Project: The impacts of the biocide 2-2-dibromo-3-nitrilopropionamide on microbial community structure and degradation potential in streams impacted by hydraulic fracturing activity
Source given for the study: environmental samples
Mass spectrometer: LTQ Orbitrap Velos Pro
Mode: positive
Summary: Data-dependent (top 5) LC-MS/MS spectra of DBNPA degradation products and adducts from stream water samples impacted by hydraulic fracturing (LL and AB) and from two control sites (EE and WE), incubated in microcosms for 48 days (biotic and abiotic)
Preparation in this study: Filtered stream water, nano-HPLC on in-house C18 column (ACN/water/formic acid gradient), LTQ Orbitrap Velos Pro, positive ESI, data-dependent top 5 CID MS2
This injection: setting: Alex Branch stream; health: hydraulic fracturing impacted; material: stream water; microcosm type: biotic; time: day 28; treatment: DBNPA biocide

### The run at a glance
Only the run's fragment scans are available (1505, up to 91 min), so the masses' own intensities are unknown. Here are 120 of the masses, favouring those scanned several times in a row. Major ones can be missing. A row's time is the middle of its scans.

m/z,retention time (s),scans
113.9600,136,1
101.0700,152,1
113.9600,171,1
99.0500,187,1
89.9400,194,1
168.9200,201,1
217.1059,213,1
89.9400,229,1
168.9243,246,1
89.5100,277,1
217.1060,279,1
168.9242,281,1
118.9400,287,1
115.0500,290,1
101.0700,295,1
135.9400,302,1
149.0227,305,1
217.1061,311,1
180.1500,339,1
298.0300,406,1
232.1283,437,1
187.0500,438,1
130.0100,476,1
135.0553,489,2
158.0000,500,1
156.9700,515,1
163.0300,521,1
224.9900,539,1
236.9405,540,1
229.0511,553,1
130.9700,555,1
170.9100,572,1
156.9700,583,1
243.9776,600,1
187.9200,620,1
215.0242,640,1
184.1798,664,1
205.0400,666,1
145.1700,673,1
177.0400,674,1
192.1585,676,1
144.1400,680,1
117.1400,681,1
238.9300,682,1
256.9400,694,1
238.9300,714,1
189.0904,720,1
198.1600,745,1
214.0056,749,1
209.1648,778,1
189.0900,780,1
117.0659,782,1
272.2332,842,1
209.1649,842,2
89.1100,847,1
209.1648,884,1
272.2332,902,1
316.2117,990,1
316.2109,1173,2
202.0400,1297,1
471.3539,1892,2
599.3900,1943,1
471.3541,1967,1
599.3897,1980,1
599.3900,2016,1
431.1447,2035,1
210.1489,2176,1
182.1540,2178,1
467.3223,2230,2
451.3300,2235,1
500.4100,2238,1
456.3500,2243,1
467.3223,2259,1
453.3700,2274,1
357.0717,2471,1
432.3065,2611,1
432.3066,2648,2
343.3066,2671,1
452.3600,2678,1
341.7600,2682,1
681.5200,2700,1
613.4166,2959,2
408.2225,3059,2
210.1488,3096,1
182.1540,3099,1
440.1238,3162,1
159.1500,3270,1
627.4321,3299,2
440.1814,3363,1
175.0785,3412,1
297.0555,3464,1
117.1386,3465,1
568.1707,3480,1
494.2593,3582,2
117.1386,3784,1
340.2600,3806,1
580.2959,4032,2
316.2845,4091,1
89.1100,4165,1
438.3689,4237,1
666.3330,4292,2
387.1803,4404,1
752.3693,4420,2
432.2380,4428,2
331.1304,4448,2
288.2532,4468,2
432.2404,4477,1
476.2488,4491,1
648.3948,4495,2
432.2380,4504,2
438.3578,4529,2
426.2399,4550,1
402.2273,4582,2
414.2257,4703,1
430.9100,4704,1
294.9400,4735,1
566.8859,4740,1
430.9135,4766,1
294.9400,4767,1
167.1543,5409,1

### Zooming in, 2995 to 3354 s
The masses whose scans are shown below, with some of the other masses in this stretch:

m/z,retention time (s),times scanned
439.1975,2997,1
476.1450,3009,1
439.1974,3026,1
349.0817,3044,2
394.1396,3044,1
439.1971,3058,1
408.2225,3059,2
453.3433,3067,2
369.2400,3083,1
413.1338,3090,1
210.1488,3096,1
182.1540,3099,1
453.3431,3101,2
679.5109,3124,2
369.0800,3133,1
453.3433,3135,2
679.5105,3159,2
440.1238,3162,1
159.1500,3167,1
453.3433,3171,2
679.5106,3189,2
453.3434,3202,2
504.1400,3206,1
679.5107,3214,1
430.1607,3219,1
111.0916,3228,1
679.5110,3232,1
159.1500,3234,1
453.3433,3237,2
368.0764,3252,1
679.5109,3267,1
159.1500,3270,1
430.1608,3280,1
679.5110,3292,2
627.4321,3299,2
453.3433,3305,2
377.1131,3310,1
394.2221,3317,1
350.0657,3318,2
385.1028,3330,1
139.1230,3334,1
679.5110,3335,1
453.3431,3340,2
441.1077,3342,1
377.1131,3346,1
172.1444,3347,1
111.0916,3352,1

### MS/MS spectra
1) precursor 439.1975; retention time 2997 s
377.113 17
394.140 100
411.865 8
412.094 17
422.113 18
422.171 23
The ion is C23H27N4O5+. Estimated probability 0.91.
Assigned peaks:
422.171 C23H24N3O5+ (loss of NH3)
394.140 C21H20N3O5+ (loss of C2H7N)

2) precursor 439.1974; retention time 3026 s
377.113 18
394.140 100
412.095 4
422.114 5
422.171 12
The ion is C23H27N4O5+. Estimated probability 0.91.
Assigned peaks:
422.171 C23H24N3O5+ (loss of NH3)
394.140 C21H20N3O5+ (loss of C2H7N)

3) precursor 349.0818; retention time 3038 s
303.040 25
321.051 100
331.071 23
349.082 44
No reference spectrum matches. Ranked ion formulas (unconfirmed): C19H13N2O5+, score 0.69; C17H18O6P+, score 0.15. The first would be C19H12N2O5 as [M+H]+. If C19H13N2O5+: assigned product ions: 331.071 C19H11N2O4+, 321.051 C17H9N2O5+. Neutral losses: H2O to 331.071, C2H4 to 321.051, C2H6O to 303.040.

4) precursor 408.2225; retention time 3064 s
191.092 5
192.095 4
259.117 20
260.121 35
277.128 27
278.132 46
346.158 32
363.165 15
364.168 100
Tentative composition C18H34NO9+. This scan alone may not settle the call. Some main peaks are unassigned, so the spectrum may be mixed.

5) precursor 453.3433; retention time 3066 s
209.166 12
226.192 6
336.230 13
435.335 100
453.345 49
[M+H]+ of C24H44N4O4; best candidate, uncertain: O=C1CCCCC(=O)NCCCCCCNC(=O)CCCCC(=O)NCCCCCCN1. Estimated probability 0.64.
Assigned peaks:
453.345 precursor
435.335 C24H43N4O3+ (loss of H2O)
226.192 C12H24N3O+
209.166 C12H21N2O+
Candidates for C24H44N4O4 [M+H]+, with the chance of each:
O=C1CCCCC(=O)NCCCCCCNC(=O)CCCCC(=O)NCCCCCCN1 (0.64)
O=C1CCCCCNC(=O)CCCCCNC(=O)CCCCCNC(=O)CCCCCN1 (0.08)
other (0.28)

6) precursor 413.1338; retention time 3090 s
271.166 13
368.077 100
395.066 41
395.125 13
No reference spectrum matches. No formula scored well. Neutral losses: H2O to 395.125, C2H7N to 368.077.

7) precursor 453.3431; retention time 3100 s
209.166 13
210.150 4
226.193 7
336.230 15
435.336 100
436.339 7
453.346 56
[M+H]+ of C24H44N4O4; best candidate, uncertain: O=C1CCCCC(=O)NCCCCCCNC(=O)CCCCC(=O)NCCCCCCN1. Estimated probability 0.65.
Assigned peaks:
453.346 precursor
435.336 C24H43N4O3+ (loss of H2O)
210.150 C12H20NO2+
209.166 C12H21N2O+
Candidates for C24H44N4O4 [M+H]+, with the chance of each:
O=C1CCCCC(=O)NCCCCCCNC(=O)CCCCC(=O)NCCCCCCN1 (0.65)
O=C1CCCCCNC(=O)CCCCCNC(=O)CCCCCNC(=O)CCCCCN1 (0.08)
other (0.27)

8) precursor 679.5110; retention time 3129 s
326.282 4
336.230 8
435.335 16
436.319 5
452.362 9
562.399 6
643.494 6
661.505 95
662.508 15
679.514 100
[M+H]+ of C36H66N6O6; best candidate, uncertain: O=C1CCCCC(=O)NCCCCCCNC(=O)CCCCC(=O)NCCCCCCNC(=O)CCCCC(=O)NCCCCCCN1. Estimated probability 0.64.
Assigned peaks:
679.514 precursor
661.505 C36H65N6O5+ (loss of H2O)
643.494 C36H63N6O4+ (loss of 2 H2O)
452.362 C24H46N5O3+
436.319 C24H42N3O4+
435.335 C24H43N4O3+
Candidates for C36H66N6O6 [M+H]+, with the chance of each:
O=C1CCCCC(=O)NCCCCCCNC(=O)CCCCC(=O)NCCCCCCNC(=O)CCCCC(=O)NCCCCCCN1 (0.64)
other (0.36)

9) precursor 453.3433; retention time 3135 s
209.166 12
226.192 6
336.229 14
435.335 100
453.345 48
[M+H]+ of C24H44N4O4; best candidate, uncertain: O=C1CCCCC(=O)NCCCCCCNC(=O)CCCCC(=O)NCCCCCCN1. Estimated probability 0.64. Likely class: Lactams.
Assigned peaks:
453.345 precursor
435.335 C24H43N4O3+ (loss of H2O)
226.192 C12H24N3O+
209.166 C12H21N2O+
Candidates for C24H44N4O4 [M+H]+, with the chance of each:
O=C1CCCCC(=O)NCCCCCCNC(=O)CCCCC(=O)NCCCCCCN1 (0.64)
O=C1CCCCCNC(=O)CCCCCNC(=O)CCCCCNC(=O)CCCCCN1 (0.08)
other (0.28)

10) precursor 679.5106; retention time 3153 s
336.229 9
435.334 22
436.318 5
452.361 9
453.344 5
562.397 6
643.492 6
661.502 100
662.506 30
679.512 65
[M+H]+ of C36H66N6O6; best candidate, uncertain: O=C1CCCCC(=O)NCCCCCCNC(=O)CCCCC(=O)NCCCCCCNC(=O)CCCCC(=O)NCCCCCCN1. Estimated probability 0.63.
Assigned peaks:
679.512 precursor
661.502 C36H65N6O5+ (loss of H2O)
643.492 C36H63N6O4+ (loss of 2 H2O)
562.397 C30H52N5O5+
453.344 C24H45N4O4+
452.361 C24H46N5O3+
436.318 C24H42N3O4+
435.334 C24H43N4O3+
336.229 C18H30N3O3+
Candidates for C36H66N6O6 [M+H]+, with the chance of each:
O=C1CCCCC(=O)NCCCCCCNC(=O)CCCCC(=O)NCCCCCCNC(=O)CCCCC(=O)NCCCCCCN1 (0.63)
other (0.37)

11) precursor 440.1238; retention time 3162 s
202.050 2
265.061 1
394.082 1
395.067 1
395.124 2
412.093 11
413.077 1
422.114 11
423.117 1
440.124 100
Ion C25H18N3O5+, likely [M+H]+ of C25H17N3O5; structure open. Estimated probability 0.92.
Assigned peaks:
440.124 precursor
422.114 C25H16N3O4+ (loss of H2O)
412.093 C23H14N3O5+ (loss of C2H4)
395.124 C24H17N3O3+•
394.082 C23H12N3O4+ (loss of C2H6O)
265.061 C15H9N2O3+
202.050 C11H8NO3+

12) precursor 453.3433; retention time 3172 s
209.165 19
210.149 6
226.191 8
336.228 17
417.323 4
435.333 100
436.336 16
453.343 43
[M+H]+ of C24H44N4O4; best candidate, uncertain: O=C1CCCCC(=O)NCCCCCCNC(=O)CCCCC(=O)NCCCCCCN1. Estimated probability 0.65.
Assigned peaks:
453.343 precursor
435.333 C24H43N4O3+ (loss of H2O)
417.323 C24H41N4O2+ (loss of 2 H2O)
336.228 C18H30N3O3+
226.191 C12H24N3O+
210.149 C12H20NO2+
209.165 C12H21N2O+
Candidates for C24H44N4O4 [M+H]+, with the chance of each:
O=C1CCCCC(=O)NCCCCCCNC(=O)CCCCC(=O)NCCCCCCN1 (0.65)
O=C1CCCCCNC(=O)CCCCCNC(=O)CCCCCNC(=O)CCCCCN1 (0.08)
other (0.27)

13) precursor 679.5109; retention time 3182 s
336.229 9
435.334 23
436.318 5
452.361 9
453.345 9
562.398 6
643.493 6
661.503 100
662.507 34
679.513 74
[M+H]+ of C36H66N6O6; best candidate, uncertain: O=C1CCCCC(=O)NCCCCCCNC(=O)CCCCC(=O)NCCCCCCNC(=O)CCCCC(=O)NCCCCCCN1. Estimated probability 0.63.
Assigned peaks:
679.513 precursor
661.503 C36H65N6O5+ (loss of H2O)
643.493 C36H63N6O4+ (loss of 2 H2O)
562.398 C30H52N5O5+
453.345 C24H45N4O4+
452.361 C24H46N5O3+
436.318 C24H42N3O4+
435.334 C24H43N4O3+
336.229 C18H30N3O3+
Candidates for C36H66N6O6 [M+H]+, with the chance of each:
O=C1CCCCC(=O)NCCCCCCNC(=O)CCCCC(=O)NCCCCCCNC(=O)CCCCC(=O)NCCCCCCN1 (0.63)
other (0.37)

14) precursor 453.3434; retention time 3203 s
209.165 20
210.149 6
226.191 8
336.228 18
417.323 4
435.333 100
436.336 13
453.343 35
[M+H]+ of C24H44N4O4; best candidate, uncertain: O=C1CCCCC(=O)NCCCCCCNC(=O)CCCCC(=O)NCCCCCCN1. Estimated probability 0.65. Likely class: Lactams.
Assigned peaks:
453.343 precursor
435.333 C24H43N4O3+ (loss of H2O)
417.323 C24H41N4O2+ (loss of 2 H2O)
336.228 C18H30N3O3+
226.191 C12H24N3O+
210.149 C12H20NO2+
209.165 C12H21N2O+
Candidates for C24H44N4O4 [M+H]+, with the chance of each:
O=C1CCCCC(=O)NCCCCCCNC(=O)CCCCC(=O)NCCCCCCN1 (0.65)
O=C1CCCCCNC(=O)CCCCCNC(=O)CCCCCNC(=O)CCCCCN1 (0.08)
other (0.27)

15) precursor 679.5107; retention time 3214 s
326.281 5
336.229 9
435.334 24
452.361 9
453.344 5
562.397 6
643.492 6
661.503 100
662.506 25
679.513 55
[M+H]+ of C36H66N6O6; best candidate, uncertain: O=C1CCCCC(=O)NCCCCCCNC(=O)CCCCC(=O)NCCCCCCNC(=O)CCCCC(=O)NCCCCCCN1. Estimated probability 0.64.
Assigned peaks:
679.513 precursor
661.503 C36H65N6O5+ (loss of H2O)
643.492 C36H63N6O4+ (loss of 2 H2O)
562.397 C30H52N5O5+
453.344 C24H45N4O4+
452.361 C24H46N5O3+
435.334 C24H43N4O3+
336.229 C18H30N3O3+
326.281 C18H36N3O2+
Candidates for C36H66N6O6 [M+H]+, with the chance of each:
O=C1CCCCC(=O)NCCCCCCNC(=O)CCCCC(=O)NCCCCCCNC(=O)CCCCC(=O)NCCCCCCN1 (0.64)
other (0.36)

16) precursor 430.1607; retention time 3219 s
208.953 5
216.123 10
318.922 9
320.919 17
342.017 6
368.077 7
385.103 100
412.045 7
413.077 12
Tentative composition C21H24N3O7+. Estimated probability 0.52.
Assigned peaks:
385.103 C19H17N2O7+ (loss of C2H7N)
216.123 C10H18NO4+
Candidates for C21H23N3O7 [M+H]+, with the chance of each:
Amicycline, CN(C)C1C(=O)C(C(N)=O)=C(O)C2(O)C(=O)C3=C(O)c4c(ccc(N)c4O)CC3CC12 (0.38)
other (0.62)

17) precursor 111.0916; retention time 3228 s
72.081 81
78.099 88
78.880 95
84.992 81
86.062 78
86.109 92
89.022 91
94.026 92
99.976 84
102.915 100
Tentative composition C6H11N2+. Some main peaks are unassigned, so the spectrum may be mixed.

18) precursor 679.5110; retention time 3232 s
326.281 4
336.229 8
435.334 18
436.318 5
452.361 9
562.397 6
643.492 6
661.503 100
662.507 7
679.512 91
[M+H]+ of C36H66N6O6; best candidate, uncertain: O=C1CCCCC(=O)NCCCCCCNC(=O)CCCCC(=O)NCCCCCCNC(=O)CCCCC(=O)NCCCCCCN1. Estimated probability 0.64.
Assigned peaks:
679.512 precursor
661.503 C36H65N6O5+ (loss of H2O)
643.492 C36H63N6O4+ (loss of 2 H2O)
562.397 C30H52N5O5+
452.361 C24H46N5O3+
436.318 C24H42N3O4+
435.334 C24H43N4O3+
336.229 C18H30N3O3+
326.281 C18H36N3O2+
Candidates for C36H66N6O6 [M+H]+, with the chance of each:
O=C1CCCCC(=O)NCCCCCCNC(=O)CCCCC(=O)NCCCCCCNC(=O)CCCCC(=O)NCCCCCCN1 (0.64)
other (0.36)

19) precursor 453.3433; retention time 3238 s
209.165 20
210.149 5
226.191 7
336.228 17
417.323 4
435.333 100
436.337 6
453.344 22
[M+H]+ of C24H44N4O4; best candidate, uncertain: O=C1CCCCC(=O)NCCCCCCNC(=O)CCCCC(=O)NCCCCCCN1. Estimated probability 0.65.
Assigned peaks:
453.344 precursor
435.333 C24H43N4O3+ (loss of H2O)
417.323 C24H41N4O2+ (loss of 2 H2O)
336.228 C18H30N3O3+
226.191 C12H24N3O+
210.149 C12H20NO2+
209.165 C12H21N2O+
Candidates for C24H44N4O4 [M+H]+, with the chance of each:
O=C1CCCCC(=O)NCCCCCCNC(=O)CCCCC(=O)NCCCCCCN1 (0.65)
O=C1CCCCCNC(=O)CCCCCNC(=O)CCCCCNC(=O)CCCCCN1 (0.08)
other (0.27)

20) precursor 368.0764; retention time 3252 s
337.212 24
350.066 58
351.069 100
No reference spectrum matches. Ranked ion formulas (unconfirmed): C14H19KNO8+, score 0.09. Neutral losses: H2O to 350.066.

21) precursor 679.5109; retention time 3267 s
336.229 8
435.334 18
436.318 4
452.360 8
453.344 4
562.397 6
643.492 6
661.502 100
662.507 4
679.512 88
[M+H]+ of C36H66N6O6; best candidate, uncertain: O=C1CCCCC(=O)NCCCCCCNC(=O)CCCCC(=O)NCCCCCCNC(=O)CCCCC(=O)NCCCCCCN1. Estimated probability 0.64.
Assigned peaks:
679.512 precursor
661.502 C36H65N6O5+ (loss of H2O)
643.492 C36H63N6O4+ (loss of 2 H2O)
562.397 C30H52N5O5+
453.344 C24H45N4O4+
452.360 C24H46N5O3+
436.318 C24H42N3O4+
435.334 C24H43N4O3+
336.229 C18H30N3O3+
Candidates for C36H66N6O6 [M+H]+, with the chance of each:
O=C1CCCCC(=O)NCCCCCCNC(=O)CCCCC(=O)NCCCCCCNC(=O)CCCCC(=O)NCCCCCCN1 (0.64)
other (0.36)

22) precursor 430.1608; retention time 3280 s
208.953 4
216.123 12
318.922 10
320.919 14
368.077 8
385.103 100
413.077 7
Tentative composition C21H24N3O7+. Estimated probability 0.52.
Assigned peaks:
385.103 C19H17N2O7+ (loss of C2H7N)
216.123 C10H18NO4+
Candidates for C21H23N3O7 [M+H]+, with the chance of each:
Amicycline, CN(C)C1C(=O)C(C(N)=O)=C(O)C2(O)C(=O)C3=C(O)c4c(ccc(N)c4O)CC3CC12 (0.38)
other (0.62)

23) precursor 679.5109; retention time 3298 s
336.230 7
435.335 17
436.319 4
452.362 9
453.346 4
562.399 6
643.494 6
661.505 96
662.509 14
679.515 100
[M+H]+ of C36H66N6O6; best candidate, uncertain: O=C1CCCCC(=O)NCCCCCCNC(=O)CCCCC(=O)NCCCCCCNC(=O)CCCCC(=O)NCCCCCCN1. Estimated probability 0.64.
Assigned peaks:
679.515 precursor
661.505 C36H65N6O5+ (loss of H2O)
643.494 C36H63N6O4+ (loss of 2 H2O)
453.346 C24H45N4O4+
452.362 C24H46N5O3+
436.319 C24H42N3O4+
435.335 C24H43N4O3+
Candidates for C36H66N6O6 [M+H]+, with the chance of each:
O=C1CCCCC(=O)NCCCCCCNC(=O)CCCCC(=O)NCCCCCCNC(=O)CCCCC(=O)NCCCCCCN1 (0.64)
other (0.36)

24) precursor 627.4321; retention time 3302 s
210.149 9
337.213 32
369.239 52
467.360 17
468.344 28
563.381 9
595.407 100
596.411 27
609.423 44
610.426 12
Ion C32H59N4O8+, likely [M+H]+ of C32H58N4O8; structure open. Estimated probability 0.99.
Assigned peaks:
609.423 C32H57N4O7+ (loss of H2O)
595.407 C31H55N4O7+ (loss of CH4O)
563.381 C30H51N4O6+
468.344 C25H46N3O5+
369.239 C19H33N2O5+
337.213 C18H29N2O4+
210.149 C12H20NO2+
Candidates for C32H58N4O8 [M+H]+, with the chance of each:
COC(=O)CCCCC(=O)NCCCCCCNC(=O)CCCCC(=O)NCCCCCCNC(=O)CCCCC(=O)OC (in silico) (0.15)
other (0.85)

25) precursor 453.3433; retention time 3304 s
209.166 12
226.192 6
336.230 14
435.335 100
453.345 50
[M+H]+ of C24H44N4O4; best candidate, uncertain: O=C1CCCCC(=O)NCCCCCCNC(=O)CCCCC(=O)NCCCCCCN1. Estimated probability 0.64.
Assigned peaks:
453.345 precursor
435.335 C24H43N4O3+ (loss of H2O)
226.192 C12H24N3O+
209.166 C12H21N2O+
Candidates for C24H44N4O4 [M+H]+, with the chance of each:
O=C1CCCCC(=O)NCCCCCCNC(=O)CCCCC(=O)NCCCCCCN1 (0.64)
O=C1CCCCCNC(=O)CCCCCNC(=O)CCCCCNC(=O)CCCCCN1 (0.08)
other (0.28)

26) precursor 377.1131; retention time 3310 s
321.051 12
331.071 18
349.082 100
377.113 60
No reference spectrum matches. Ranked ion formulas (unconfirmed): C21H17N2O5+, score 0.47. Neutral losses: C2H4 to 349.082, C2H6O to 331.071, C4H8 to 321.051.

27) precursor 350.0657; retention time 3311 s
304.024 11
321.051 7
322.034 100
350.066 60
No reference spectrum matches. No formula scored well. Neutral losses: C2H4 to 322.034, C2H6O to 304.024.

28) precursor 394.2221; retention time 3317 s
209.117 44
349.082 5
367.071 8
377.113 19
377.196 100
[M+NH4]+ of C21H28O6; probably Bisphenol A bis(2,3-dihydroxypropyl) ether, CC(C)(c1ccc(OCC(O)CO)cc1)c1ccc(OCC(O)CO)cc1 or a near isomer. Estimated probability 0.89. Likely class: Benzene and substituted derivatives.
Assigned peaks:
377.196 C21H29O6+ (loss of NH3)
209.117 C12H17O3+
Candidates for C21H28O6 [M+NH4]+, with the chance of each:
Bisphenol A bis(2,3-dihydroxypropyl) ether, CC(C)(c1ccc(OCC(O)CO)cc1)c1ccc(OCC(O)CO)cc1 (0.34)
other (0.66)

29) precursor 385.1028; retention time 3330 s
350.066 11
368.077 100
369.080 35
Tentative composition C19H17N2O7+. Estimated probability 0.54.
Assigned peaks:
368.077 C19H14NO7+ (loss of NH3)
350.066 C19H12NO6+ (loss of H2O + NH3)

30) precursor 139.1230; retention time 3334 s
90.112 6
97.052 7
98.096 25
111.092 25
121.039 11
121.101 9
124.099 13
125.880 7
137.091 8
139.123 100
Tentative composition C8H15N2+. Estimated probability 0.89.
Assigned peaks:
139.123 precursor
111.092 C6H11N2+ (loss of C2H4)
98.096 C6H12N+ (loss of C2H3N)

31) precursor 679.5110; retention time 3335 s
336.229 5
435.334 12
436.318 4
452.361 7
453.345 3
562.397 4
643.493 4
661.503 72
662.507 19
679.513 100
[M+H]+ of C36H66N6O6; best candidate, uncertain: O=C1CCCCC(=O)NCCCCCCNC(=O)CCCCC(=O)NCCCCCCNC(=O)CCCCC(=O)NCCCCCCN1. Estimated probability 0.64.
Assigned peaks:
679.513 precursor
661.503 C36H65N6O5+ (loss of H2O)
643.493 C36H63N6O4+ (loss of 2 H2O)
562.397 C30H52N5O5+
453.345 C24H45N4O4+
452.361 C24H46N5O3+
436.318 C24H42N3O4+
435.334 C24H43N4O3+
336.229 C18H30N3O3+
Candidates for C36H66N6O6 [M+H]+, with the chance of each:
O=C1CCCCC(=O)NCCCCCCNC(=O)CCCCC(=O)NCCCCCCNC(=O)CCCCC(=O)NCCCCCCN1 (0.64)
other (0.36)

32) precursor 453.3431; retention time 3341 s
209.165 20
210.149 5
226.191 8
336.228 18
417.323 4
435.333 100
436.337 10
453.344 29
[M+H]+ of C24H44N4O4; best candidate, uncertain: O=C1CCCCC(=O)NCCCCCCNC(=O)CCCCC(=O)NCCCCCCN1. Estimated probability 0.65.
Assigned peaks:
453.344 precursor
435.333 C24H43N4O3+ (loss of H2O)
417.323 C24H41N4O2+ (loss of 2 H2O)
336.228 C18H30N3O3+
226.191 C12H24N3O+
210.149 C12H20NO2+
209.165 C12H21N2O+
Candidates for C24H44N4O4 [M+H]+, with the chance of each:
O=C1CCCCC(=O)NCCCCCCNC(=O)CCCCC(=O)NCCCCCCN1 (0.65)
O=C1CCCCCNC(=O)CCCCCNC(=O)CCCCCNC(=O)CCCCCN1 (0.08)
other (0.27)

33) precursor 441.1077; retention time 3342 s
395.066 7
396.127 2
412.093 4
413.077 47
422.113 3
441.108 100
Tentative composition C25H17N2O6+. Estimated probability 0.54.
Assigned peaks:
441.108 precursor
413.077 C23H13N2O6+ (loss of C2H4)
Candidates for C25H16N2O6 [M+H]+, with the chance of each:
CCOC(=O)c1ccc(N2C(=O)c3ccc(-c4nc5ccccc5c(=O)o4)cc3C2=O)cc1 (0.09)
CCOC(=O)c1cccc(N2C(=O)c3ccc(-c4nc5ccccc5c(=O)o4)cc3C2=O)c1 (in silico) (0.04)
other (0.87)

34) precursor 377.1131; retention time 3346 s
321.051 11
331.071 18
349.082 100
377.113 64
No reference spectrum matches. Ranked ion formulas (unconfirmed): C21H17N2O5+, score 0.36. Neutral losses: C2H4 to 349.082, C2H6O to 331.071, C4H8 to 321.051.

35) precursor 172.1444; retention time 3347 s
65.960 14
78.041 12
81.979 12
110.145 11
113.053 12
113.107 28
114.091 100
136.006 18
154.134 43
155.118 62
Ion C8H18N3O+, likely [M+H]+ of C8H17N3O; structure open. Estimated probability 0.91.
Assigned peaks:
155.118 C8H15N2O+ (loss of NH3)
154.134 C8H16N3+ (loss of H2O)
114.091 C6H12NO+ (loss of C2H6N2)
113.107 C6H13N2+ (loss of C2H5NO)

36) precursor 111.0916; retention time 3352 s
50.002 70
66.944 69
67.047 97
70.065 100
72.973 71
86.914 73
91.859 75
The ion is C6H11N2+. Some main peaks are unassigned, so the spectrum may be mixed.

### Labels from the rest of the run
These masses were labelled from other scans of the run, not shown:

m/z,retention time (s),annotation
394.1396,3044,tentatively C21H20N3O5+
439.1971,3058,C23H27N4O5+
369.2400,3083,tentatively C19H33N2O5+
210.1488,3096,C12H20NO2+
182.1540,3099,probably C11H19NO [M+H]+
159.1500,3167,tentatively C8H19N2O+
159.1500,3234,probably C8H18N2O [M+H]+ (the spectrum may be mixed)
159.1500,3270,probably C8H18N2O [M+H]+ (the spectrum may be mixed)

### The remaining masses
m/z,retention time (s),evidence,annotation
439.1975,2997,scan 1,C23H27N4O5+
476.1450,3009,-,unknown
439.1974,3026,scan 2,C23H27N4O5+
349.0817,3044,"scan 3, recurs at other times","unknown (perhaps background, or a peak's tail)"
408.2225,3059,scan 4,tentatively C18H34NO9+ (the spectrum may be mixed)
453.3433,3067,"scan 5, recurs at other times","tentatively O=C1CCCCC(=O)NCCCCCCNC(=O)CCCCC(=O)NCCCCCCN1, C24H44N4O4 [M+H]+, usually a lab contaminant (perhaps background, or a peak's tail)"
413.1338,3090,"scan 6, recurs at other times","unknown (perhaps background, or a peak's tail)"
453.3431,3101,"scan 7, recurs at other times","tentatively O=C1CCCCC(=O)NCCCCCCNC(=O)CCCCC(=O)NCCCCCCN1, C24H44N4O4 [M+H]+, usually a lab contaminant (perhaps background, or a peak's tail)"
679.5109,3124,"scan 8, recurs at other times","tentatively O=C1CCCCC(=O)NCCCCCCNC(=O)CCCCC(=O)NCCCCCCNC(=O)CCCCC(=O)NCCCCCCN1, C36H66N6O6 [M+H]+, usually a lab contaminant (perhaps background, or a peak's tail)"
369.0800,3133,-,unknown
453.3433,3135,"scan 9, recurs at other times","tentatively O=C1CCCCC(=O)NCCCCCCNC(=O)CCCCC(=O)NCCCCCCN1, C24H44N4O4 [M+H]+, usually a lab contaminant (perhaps background, or a peak's tail)"
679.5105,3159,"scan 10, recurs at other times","tentatively O=C1CCCCC(=O)NCCCCCCNC(=O)CCCCC(=O)NCCCCCCNC(=O)CCCCC(=O)NCCCCCCN1, C36H66N6O6 [M+H]+, usually a lab contaminant (perhaps background, or a peak's tail)"
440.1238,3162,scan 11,probably C25H17N3O5 [M+H]+
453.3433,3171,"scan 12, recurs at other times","tentatively O=C1CCCCC(=O)NCCCCCCNC(=O)CCCCC(=O)NCCCCCCN1, C24H44N4O4 [M+H]+, usually a lab contaminant (perhaps background, or a peak's tail)"
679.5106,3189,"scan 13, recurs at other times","tentatively O=C1CCCCC(=O)NCCCCCCNC(=O)CCCCC(=O)NCCCCCCNC(=O)CCCCC(=O)NCCCCCCN1, C36H66N6O6 [M+H]+, usually a lab contaminant (perhaps background, or a peak's tail)"
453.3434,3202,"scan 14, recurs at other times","tentatively O=C1CCCCC(=O)NCCCCCCNC(=O)CCCCC(=O)NCCCCCCN1, C24H44N4O4 [M+H]+, usually a lab contaminant (perhaps background, or a peak's tail)"
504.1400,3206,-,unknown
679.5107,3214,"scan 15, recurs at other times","tentatively O=C1CCCCC(=O)NCCCCCCNC(=O)CCCCC(=O)NCCCCCCNC(=O)CCCCC(=O)NCCCCCCN1, C36H66N6O6 [M+H]+, usually a lab contaminant (perhaps background, or a peak's tail)"
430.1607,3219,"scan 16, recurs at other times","tentatively C21H24N3O7+ (perhaps background, or a peak's tail)"
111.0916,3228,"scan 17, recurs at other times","tentatively C6H11N2+ (the spectrum may be mixed) (perhaps background, or a peak's tail)"
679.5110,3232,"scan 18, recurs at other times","tentatively O=C1CCCCC(=O)NCCCCCCNC(=O)CCCCC(=O)NCCCCCCNC(=O)CCCCC(=O)NCCCCCCN1, C36H66N6O6 [M+H]+, usually a lab contaminant (perhaps background, or a peak's tail)"
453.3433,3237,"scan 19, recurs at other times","tentatively O=C1CCCCC(=O)NCCCCCCNC(=O)CCCCC(=O)NCCCCCCN1, C24H44N4O4 [M+H]+, usually a lab contaminant (perhaps background, or a peak's tail)"
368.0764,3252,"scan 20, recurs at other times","unknown (perhaps background, or a peak's tail)"
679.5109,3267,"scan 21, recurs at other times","tentatively O=C1CCCCC(=O)NCCCCCCNC(=O)CCCCC(=O)NCCCCCCNC(=O)CCCCC(=O)NCCCCCCN1, C36H66N6O6 [M+H]+, usually a lab contaminant (perhaps background, or a peak's tail)"
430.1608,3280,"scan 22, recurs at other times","tentatively C21H24N3O7+ (perhaps background, or a peak's tail)"
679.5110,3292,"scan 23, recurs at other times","tentatively O=C1CCCCC(=O)NCCCCCCNC(=O)CCCCC(=O)NCCCCCCNC(=O)CCCCC(=O)NCCCCCCN1, C36H66N6O6 [M+H]+, usually a lab contaminant (perhaps background, or a peak's tail)"
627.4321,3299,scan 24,probably C32H58N4O8 [M+H]+
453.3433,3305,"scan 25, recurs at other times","tentatively O=C1CCCCC(=O)NCCCCCCNC(=O)CCCCC(=O)NCCCCCCN1, C24H44N4O4 [M+H]+, usually a lab contaminant (perhaps background, or a peak's tail)"
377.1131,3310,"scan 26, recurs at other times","unknown (perhaps background, or a peak's tail)"
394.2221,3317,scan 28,"likely Bisphenol A bis(2,3-dihydroxypropyl) ether or an isomer, C21H28O6 [M+NH4]+, usually a lab contaminant"
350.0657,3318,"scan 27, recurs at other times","unknown (perhaps background, or a peak's tail)"
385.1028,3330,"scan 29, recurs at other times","tentatively C19H17N2O7+ (perhaps background, or a peak's tail)"
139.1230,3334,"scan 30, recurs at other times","tentatively C8H15N2+ (perhaps background, or a peak's tail)"
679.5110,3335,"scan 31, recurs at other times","tentatively O=C1CCCCC(=O)NCCCCCCNC(=O)CCCCC(=O)NCCCCCCNC(=O)CCCCC(=O)NCCCCCCN1, C36H66N6O6 [M+H]+, usually a lab contaminant (perhaps background, or a peak's tail)"
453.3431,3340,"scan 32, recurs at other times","tentatively O=C1CCCCC(=O)NCCCCCCNC(=O)CCCCC(=O)NCCCCCCN1, C24H44N4O4 [M+H]+, usually a lab contaminant (perhaps background, or a peak's tail)"
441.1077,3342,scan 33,tentatively C25H17N2O6+
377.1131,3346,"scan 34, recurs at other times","unknown (perhaps background, or a peak's tail)"
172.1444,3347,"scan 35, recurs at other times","probably C8H17N3O [M+H]+ (perhaps background, or a peak's tail)"
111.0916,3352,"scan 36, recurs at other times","probably C6H11N2+ (the spectrum may be mixed) (perhaps background, or a peak's tail)"